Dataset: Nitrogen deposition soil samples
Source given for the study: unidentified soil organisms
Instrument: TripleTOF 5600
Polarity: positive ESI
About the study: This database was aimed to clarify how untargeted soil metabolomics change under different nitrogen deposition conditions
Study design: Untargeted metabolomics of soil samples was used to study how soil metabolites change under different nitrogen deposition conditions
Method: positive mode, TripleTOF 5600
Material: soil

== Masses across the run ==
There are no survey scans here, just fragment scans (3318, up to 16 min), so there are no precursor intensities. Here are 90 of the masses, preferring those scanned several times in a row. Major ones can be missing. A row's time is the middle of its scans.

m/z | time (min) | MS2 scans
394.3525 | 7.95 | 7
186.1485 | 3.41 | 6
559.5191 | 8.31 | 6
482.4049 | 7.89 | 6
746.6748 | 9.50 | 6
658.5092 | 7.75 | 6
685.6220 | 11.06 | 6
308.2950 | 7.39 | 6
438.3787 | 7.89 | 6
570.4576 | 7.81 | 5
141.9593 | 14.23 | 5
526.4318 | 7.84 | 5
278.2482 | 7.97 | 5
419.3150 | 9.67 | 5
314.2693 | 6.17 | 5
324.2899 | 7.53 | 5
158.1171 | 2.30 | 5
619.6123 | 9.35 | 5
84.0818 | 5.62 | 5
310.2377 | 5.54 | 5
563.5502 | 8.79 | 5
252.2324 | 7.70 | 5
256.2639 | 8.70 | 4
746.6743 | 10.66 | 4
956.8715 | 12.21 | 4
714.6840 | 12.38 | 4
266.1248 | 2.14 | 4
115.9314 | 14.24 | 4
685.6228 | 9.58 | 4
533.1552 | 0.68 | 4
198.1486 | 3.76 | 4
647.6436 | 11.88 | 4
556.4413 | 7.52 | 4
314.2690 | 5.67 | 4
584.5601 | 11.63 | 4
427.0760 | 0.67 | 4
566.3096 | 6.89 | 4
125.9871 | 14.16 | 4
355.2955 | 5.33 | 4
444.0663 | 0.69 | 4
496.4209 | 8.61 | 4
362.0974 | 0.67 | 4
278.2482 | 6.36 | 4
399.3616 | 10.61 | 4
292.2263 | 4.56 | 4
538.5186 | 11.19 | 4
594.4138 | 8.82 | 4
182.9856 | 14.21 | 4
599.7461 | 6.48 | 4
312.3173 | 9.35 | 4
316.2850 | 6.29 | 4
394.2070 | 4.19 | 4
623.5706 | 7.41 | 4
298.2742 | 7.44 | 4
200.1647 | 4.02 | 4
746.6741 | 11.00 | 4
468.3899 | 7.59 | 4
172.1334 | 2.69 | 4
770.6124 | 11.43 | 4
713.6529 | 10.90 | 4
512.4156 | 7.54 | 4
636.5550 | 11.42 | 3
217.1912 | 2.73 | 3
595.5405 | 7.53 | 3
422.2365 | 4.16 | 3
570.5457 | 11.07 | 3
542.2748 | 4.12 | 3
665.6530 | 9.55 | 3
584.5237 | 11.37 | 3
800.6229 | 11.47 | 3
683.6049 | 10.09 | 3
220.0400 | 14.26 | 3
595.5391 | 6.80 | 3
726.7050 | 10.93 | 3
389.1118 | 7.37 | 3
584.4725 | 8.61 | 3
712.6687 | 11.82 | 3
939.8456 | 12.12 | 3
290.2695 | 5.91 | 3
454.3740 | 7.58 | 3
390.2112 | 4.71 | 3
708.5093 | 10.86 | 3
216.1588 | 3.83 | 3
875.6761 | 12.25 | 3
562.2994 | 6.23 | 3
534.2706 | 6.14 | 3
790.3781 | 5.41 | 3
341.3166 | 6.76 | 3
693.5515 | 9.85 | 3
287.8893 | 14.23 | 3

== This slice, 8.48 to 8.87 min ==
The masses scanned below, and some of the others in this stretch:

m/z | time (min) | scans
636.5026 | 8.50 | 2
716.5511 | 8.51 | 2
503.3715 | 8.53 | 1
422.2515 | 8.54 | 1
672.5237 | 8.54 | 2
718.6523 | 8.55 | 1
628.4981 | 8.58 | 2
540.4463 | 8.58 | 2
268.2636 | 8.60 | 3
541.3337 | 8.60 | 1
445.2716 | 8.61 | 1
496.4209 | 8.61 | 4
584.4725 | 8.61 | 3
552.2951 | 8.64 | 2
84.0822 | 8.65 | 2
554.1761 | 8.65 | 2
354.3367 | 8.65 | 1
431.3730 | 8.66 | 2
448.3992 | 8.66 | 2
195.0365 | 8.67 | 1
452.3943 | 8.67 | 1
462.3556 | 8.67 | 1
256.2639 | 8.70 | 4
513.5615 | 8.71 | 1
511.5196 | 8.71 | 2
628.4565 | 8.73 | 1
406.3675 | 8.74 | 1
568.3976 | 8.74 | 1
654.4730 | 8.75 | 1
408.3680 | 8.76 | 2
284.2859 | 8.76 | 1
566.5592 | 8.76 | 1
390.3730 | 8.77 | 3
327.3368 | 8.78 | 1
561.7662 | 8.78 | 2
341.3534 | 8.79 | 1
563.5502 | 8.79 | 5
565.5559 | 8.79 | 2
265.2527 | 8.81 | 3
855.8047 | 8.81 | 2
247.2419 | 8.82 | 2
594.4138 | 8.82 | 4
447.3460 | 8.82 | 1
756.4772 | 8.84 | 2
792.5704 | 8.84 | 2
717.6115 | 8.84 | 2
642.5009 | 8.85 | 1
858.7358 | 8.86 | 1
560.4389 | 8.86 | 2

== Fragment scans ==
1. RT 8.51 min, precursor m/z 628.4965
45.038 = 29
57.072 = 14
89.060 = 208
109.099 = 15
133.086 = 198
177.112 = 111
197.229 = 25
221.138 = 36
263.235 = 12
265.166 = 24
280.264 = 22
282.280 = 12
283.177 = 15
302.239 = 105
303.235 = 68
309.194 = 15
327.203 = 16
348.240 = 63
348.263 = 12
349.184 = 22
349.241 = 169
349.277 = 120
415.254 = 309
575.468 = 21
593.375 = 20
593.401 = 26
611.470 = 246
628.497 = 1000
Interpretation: Best ion formula, uncertain: C32H70NO10+. This scan alone may not settle the call.
Structure candidates for C32H66O10 [M+NH4]+, most likely first:
0.30 CCCCCCCCCCCCCCOCCOCCOCCOCCOCCOCCOCCOCCOCCO
0.03 CCCCCCCCOCCOCCOCCOCCOCCOCCOCCOCCOCCOCCCCCC
0.67 other
Peak formulas, by exact mass:
57.072 C4H9+
89.060 C4H9O2+
133.086 C6H13O3+
177.112 C8H17O4+
221.138 C10H21O5+
265.166 C12H25O6+
280.264 C18H34NO+
282.280 C18H36NO+
283.177 C12H27O7+
327.203 C14H31O8+
415.254 C18H39O10+
611.470 C32H67O10+ loss of NH3
628.497 C32H70NO10+ (precursor)

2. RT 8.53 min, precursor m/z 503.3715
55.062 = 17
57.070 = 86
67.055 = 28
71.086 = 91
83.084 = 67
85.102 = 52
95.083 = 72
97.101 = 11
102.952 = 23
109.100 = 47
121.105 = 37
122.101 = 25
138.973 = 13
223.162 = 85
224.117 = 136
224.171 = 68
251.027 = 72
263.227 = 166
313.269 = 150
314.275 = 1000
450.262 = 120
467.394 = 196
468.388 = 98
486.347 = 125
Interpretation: Losses from the precursor: NH3 to 486.347, HCl to 467.394. Fragments with one fitting formula: 85.102 C6H13+, 71.086 C5H11+, 57.070 C4H9+. Formula: undetermined. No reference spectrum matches.

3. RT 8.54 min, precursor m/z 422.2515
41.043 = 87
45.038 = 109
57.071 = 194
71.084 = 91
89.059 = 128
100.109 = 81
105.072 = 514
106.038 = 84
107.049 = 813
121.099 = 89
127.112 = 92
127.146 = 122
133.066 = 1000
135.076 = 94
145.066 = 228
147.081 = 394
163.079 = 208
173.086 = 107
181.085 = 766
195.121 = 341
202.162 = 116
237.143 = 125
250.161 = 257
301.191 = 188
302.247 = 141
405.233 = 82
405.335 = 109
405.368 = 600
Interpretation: Fragments with one fitting formula: 89.059 C4H9O2+, 71.084 C5H11+, 57.071 C4H9+. Formula: undetermined. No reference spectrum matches.

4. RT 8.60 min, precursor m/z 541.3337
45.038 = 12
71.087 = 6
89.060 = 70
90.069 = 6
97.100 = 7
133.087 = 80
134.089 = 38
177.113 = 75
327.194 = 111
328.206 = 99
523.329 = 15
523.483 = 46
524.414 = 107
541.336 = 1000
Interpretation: Fragments with one fitting formula: 97.100 C7H13+, 89.060 C4H9O2+. Formula: undetermined. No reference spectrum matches.

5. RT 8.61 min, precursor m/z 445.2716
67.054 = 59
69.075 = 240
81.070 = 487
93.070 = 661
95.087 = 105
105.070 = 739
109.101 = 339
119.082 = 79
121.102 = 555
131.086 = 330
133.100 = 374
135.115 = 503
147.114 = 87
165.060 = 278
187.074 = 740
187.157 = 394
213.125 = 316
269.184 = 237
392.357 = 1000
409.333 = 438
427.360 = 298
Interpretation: Composition C25H37N2O5+; not identified further. This ion alone may not settle the call.
Peak formulas, by exact mass:
67.054 C5H7+
81.070 C6H9+
93.070 C7H9+
95.087 C7H11+
105.070 C8H9+
109.101 C8H13+
119.082 C4H11N2O2+
121.102 C9H13+
131.086 C10H11+
133.100 C10H13+
135.115 C5H15N2O2+
147.114 C6H15N2O2+
187.074 C12H11O2+
213.125 C10H17N2O3+
269.184 C14H25N2O3+

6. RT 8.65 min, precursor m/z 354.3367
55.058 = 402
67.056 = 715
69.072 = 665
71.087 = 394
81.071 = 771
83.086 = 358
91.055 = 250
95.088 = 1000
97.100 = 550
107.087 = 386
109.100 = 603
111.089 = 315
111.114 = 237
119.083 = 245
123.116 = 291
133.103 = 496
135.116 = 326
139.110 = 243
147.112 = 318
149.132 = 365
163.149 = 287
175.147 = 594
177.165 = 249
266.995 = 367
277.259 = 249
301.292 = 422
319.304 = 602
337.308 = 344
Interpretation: Composition C22H44NO2+; not identified further.
Peak formulas, by exact mass:
71.087 C5H11+
81.071 C6H9+
83.086 C6H11+
91.055 C7H7+
97.100 C7H13+
107.087 C8H11+
109.100 C8H13+
123.116 C9H15+
133.103 C10H13+
135.116 C10H15+
149.132 C11H17+
163.149 C12H19+
175.147 C13H19+
177.165 C13H21+
301.292 C22H37+ loss of 2 H2O + NH3
337.308 C22H41O2+ loss of NH3

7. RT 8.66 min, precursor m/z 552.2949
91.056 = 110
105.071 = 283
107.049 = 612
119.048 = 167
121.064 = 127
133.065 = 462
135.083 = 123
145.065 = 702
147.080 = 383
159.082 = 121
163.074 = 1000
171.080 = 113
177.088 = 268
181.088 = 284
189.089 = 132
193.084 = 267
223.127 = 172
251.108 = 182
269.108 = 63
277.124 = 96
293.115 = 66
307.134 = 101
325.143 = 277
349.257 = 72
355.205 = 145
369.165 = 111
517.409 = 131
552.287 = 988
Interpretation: Formula: undetermined. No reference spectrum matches.

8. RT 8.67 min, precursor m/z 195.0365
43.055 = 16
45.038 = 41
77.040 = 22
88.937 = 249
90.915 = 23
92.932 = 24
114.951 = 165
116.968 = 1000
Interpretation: Likely inorganic or metal-containing ion.

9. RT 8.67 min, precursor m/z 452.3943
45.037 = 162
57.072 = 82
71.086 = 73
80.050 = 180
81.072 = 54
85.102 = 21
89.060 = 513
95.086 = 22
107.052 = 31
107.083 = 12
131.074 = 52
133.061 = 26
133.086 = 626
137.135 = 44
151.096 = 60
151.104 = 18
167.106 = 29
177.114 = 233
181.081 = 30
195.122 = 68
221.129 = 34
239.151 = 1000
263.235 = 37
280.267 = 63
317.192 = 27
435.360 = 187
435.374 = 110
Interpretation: [M+NH4]+ of C24H50O6; probably CCCCCCCCCCCCCCOCCOCCOCCOCCOCCO or a near isomer. Class: Organooxygen compounds.
Peak formulas, by exact mass:
71.086 C5H11+
151.096 C6H15O4+
195.122 C8H19O5+
239.151 C10H23O6+

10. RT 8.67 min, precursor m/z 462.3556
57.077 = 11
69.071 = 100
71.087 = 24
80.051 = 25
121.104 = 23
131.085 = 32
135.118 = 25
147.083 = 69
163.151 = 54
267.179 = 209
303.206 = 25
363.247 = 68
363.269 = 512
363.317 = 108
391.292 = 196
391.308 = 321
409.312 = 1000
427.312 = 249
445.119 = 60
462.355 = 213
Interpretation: Fragments with one fitting formula: 69.071 C5H9+. Tentative formulas, best first: C28H48NO4+, score 0.22. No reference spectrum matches.

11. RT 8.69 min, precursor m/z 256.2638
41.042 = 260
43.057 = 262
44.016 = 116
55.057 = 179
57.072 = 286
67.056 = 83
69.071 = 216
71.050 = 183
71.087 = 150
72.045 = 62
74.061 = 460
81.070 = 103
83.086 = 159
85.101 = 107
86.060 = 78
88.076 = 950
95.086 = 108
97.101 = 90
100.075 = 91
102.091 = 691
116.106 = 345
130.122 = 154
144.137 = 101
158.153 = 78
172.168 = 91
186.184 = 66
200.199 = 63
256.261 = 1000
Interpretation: Tentative formulas, best first: C16H34NO+, score 0.84. The first would be C16H33NO as [M+H]+. Assuming C16H34NO+: fragment formulas: 186.184 C11H24NO+, 144.137 C8H18NO+, 130.122 C7H16NO+, 116.106 C6H14NO+, 102.091 C5H12NO+, 100.075 C5H10NO+, 97.101 C7H13+, 95.086 C7H11+, 88.076 C4H10NO+, 86.060 C4H8NO+, 85.101 C6H13+, 83.086 C6H11+, 81.070 C6H9+, 74.061 C3H8NO+, 72.045 C3H6NO+, 71.087 C5H11+, 71.050 C4H7O+, 69.071 C5H9+, 67.056 C5H7+. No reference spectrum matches.

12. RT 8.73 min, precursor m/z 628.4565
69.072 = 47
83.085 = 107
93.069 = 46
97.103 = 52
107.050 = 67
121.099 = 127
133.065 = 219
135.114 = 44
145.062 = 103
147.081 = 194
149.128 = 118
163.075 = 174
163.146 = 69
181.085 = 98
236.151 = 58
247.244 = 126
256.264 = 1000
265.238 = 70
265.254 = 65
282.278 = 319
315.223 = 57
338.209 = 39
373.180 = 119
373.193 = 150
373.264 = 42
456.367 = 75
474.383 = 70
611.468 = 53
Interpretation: Fragments with one fitting formula: 97.103 C7H13+, 83.085 C6H11+. Formula: undetermined. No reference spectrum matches.

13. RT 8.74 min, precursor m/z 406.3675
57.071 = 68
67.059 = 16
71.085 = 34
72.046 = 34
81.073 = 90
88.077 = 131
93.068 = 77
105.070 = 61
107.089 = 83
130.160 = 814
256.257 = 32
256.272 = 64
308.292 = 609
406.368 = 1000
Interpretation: Fragments with one fitting formula: 130.160 C8H20N+, 88.077 C4H10NO+, 57.071 C4H9+. Formula: undetermined. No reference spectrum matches.

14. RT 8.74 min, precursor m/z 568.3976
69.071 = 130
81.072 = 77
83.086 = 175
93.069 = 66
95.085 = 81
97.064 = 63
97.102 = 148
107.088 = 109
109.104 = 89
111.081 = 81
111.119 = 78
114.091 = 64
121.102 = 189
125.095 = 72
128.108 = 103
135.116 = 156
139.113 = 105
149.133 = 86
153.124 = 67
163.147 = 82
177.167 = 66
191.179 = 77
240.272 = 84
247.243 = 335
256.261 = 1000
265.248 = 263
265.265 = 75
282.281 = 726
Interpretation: Fragments with one fitting formula: 149.133 C11H17+, 121.102 C9H13+, 97.102 C7H13+, 83.086 C6H11+, 69.071 C5H9+. Formula: undetermined. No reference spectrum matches.

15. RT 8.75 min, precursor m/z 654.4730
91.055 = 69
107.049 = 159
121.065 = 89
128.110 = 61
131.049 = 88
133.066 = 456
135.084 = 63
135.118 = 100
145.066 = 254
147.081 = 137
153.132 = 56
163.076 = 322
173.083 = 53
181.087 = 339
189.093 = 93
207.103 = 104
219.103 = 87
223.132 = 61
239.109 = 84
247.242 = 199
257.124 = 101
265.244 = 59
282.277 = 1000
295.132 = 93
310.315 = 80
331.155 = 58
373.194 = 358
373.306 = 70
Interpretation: Fragments with one fitting formula: 135.118 C10H15+, 91.055 C7H7+. Formula: undetermined. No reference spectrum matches.

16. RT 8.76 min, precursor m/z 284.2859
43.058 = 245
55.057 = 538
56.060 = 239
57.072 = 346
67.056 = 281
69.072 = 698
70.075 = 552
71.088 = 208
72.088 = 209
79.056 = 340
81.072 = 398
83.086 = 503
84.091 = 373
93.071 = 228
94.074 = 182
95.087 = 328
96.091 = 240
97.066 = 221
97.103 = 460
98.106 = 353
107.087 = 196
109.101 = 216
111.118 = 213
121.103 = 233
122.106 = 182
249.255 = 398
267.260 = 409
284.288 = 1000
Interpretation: Losses from the precursor: NH3 to 267.260. Fragments with one fitting formula: 83.086 C6H11+, 79.056 C6H7+, 67.056 C5H7+. Formula: undetermined. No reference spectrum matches.

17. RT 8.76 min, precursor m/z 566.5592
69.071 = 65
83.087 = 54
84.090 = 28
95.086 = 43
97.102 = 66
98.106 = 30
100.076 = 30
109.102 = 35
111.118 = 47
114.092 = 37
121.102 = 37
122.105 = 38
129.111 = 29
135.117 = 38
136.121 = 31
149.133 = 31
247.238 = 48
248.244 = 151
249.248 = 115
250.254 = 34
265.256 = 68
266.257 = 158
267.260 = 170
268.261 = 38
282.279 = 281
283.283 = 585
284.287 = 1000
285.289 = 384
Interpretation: Fragments with one fitting formula: 97.102 C7H13+, 83.087 C6H11+, 69.071 C5H9+. Formula: undetermined. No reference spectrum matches.

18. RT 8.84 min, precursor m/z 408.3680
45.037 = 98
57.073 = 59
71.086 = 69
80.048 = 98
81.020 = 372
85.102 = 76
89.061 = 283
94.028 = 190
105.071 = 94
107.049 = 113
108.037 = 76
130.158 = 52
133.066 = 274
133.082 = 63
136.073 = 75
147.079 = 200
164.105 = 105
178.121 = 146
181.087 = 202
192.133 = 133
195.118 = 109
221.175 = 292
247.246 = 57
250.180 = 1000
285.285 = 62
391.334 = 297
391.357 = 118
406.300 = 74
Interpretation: Best ion formula, uncertain: C22H50NO5+. This scan alone may not settle the call.
Structure candidates for C22H46O5 [M+NH4]+, most likely first:
0.08 2-[2-[2-(2-tetradecoxyethoxy)ethoxy]ethoxy]ethanol, CCCCCCCCCCCCCCOCCOCCOCCOCCO
0.03 CCCCCCCCCCCCC(C)OCCOCCOCCOCCO (in silico)
0.89 other
Peak formulas, by exact mass:
71.086 C5H11+
85.102 C6H13+
105.071 C8H9+
107.049 C7H7O+
221.175 C11H25O4+

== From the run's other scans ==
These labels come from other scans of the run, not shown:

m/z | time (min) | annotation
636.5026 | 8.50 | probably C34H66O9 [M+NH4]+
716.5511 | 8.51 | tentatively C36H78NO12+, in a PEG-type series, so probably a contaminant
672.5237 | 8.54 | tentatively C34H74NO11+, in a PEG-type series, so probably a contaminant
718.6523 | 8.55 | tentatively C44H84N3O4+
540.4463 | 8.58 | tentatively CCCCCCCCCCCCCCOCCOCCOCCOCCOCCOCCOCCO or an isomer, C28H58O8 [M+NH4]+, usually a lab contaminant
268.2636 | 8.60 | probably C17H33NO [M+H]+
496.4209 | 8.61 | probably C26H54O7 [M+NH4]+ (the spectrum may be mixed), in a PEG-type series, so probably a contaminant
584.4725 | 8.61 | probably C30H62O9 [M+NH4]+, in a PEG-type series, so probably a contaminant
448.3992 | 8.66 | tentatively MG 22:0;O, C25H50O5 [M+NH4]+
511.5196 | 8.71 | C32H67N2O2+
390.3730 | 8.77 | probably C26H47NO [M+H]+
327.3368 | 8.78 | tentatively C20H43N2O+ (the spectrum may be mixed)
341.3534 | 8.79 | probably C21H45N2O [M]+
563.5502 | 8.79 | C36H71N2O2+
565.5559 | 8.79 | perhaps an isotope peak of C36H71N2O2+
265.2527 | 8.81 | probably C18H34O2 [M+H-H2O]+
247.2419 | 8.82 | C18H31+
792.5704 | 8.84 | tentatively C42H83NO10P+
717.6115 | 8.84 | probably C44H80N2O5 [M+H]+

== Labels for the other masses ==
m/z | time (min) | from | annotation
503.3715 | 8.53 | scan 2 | unknown
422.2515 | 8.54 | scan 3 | unknown
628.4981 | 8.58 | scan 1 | tentatively C32H70NO10+, in a PEG-type series, so probably a contaminant
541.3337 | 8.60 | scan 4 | unknown
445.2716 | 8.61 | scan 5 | probably C25H37N2O5+
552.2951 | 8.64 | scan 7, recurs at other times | unknown (perhaps background, or a peak's tail)
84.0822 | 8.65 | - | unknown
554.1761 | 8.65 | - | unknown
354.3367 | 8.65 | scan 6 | C22H44NO2+
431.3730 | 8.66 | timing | probably [M+H]+ of the molecule that gives 448.3992 (tentatively MG 22:0;O)
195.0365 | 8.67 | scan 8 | probably an inorganic or metal-containing ion
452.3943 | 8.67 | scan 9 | likely CCCCCCCCCCCCCCOCCOCCOCCOCCOCCO or an isomer, C24H50O6 [M+NH4]+, usually a lab contaminant
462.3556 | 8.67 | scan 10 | unknown
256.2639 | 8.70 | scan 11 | unknown
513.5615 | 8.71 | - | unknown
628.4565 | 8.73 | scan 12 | unknown
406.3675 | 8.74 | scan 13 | unknown
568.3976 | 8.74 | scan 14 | unknown
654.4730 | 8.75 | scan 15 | unknown
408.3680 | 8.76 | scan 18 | tentatively C22H50NO5+, in a PEG-type series, so probably a contaminant
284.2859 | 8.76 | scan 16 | unknown
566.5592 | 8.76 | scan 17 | unknown
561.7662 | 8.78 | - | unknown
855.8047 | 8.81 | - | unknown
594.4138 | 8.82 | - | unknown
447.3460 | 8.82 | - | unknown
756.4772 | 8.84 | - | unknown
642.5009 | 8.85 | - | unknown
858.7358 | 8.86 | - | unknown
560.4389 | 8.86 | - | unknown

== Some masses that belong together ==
- At 8.66 min, 2 masses probably come from one molecule, tentatively MG 22:0;O (C25H50O5): 448.3992 [M+NH4]+ and 431.3730 [M+H]+.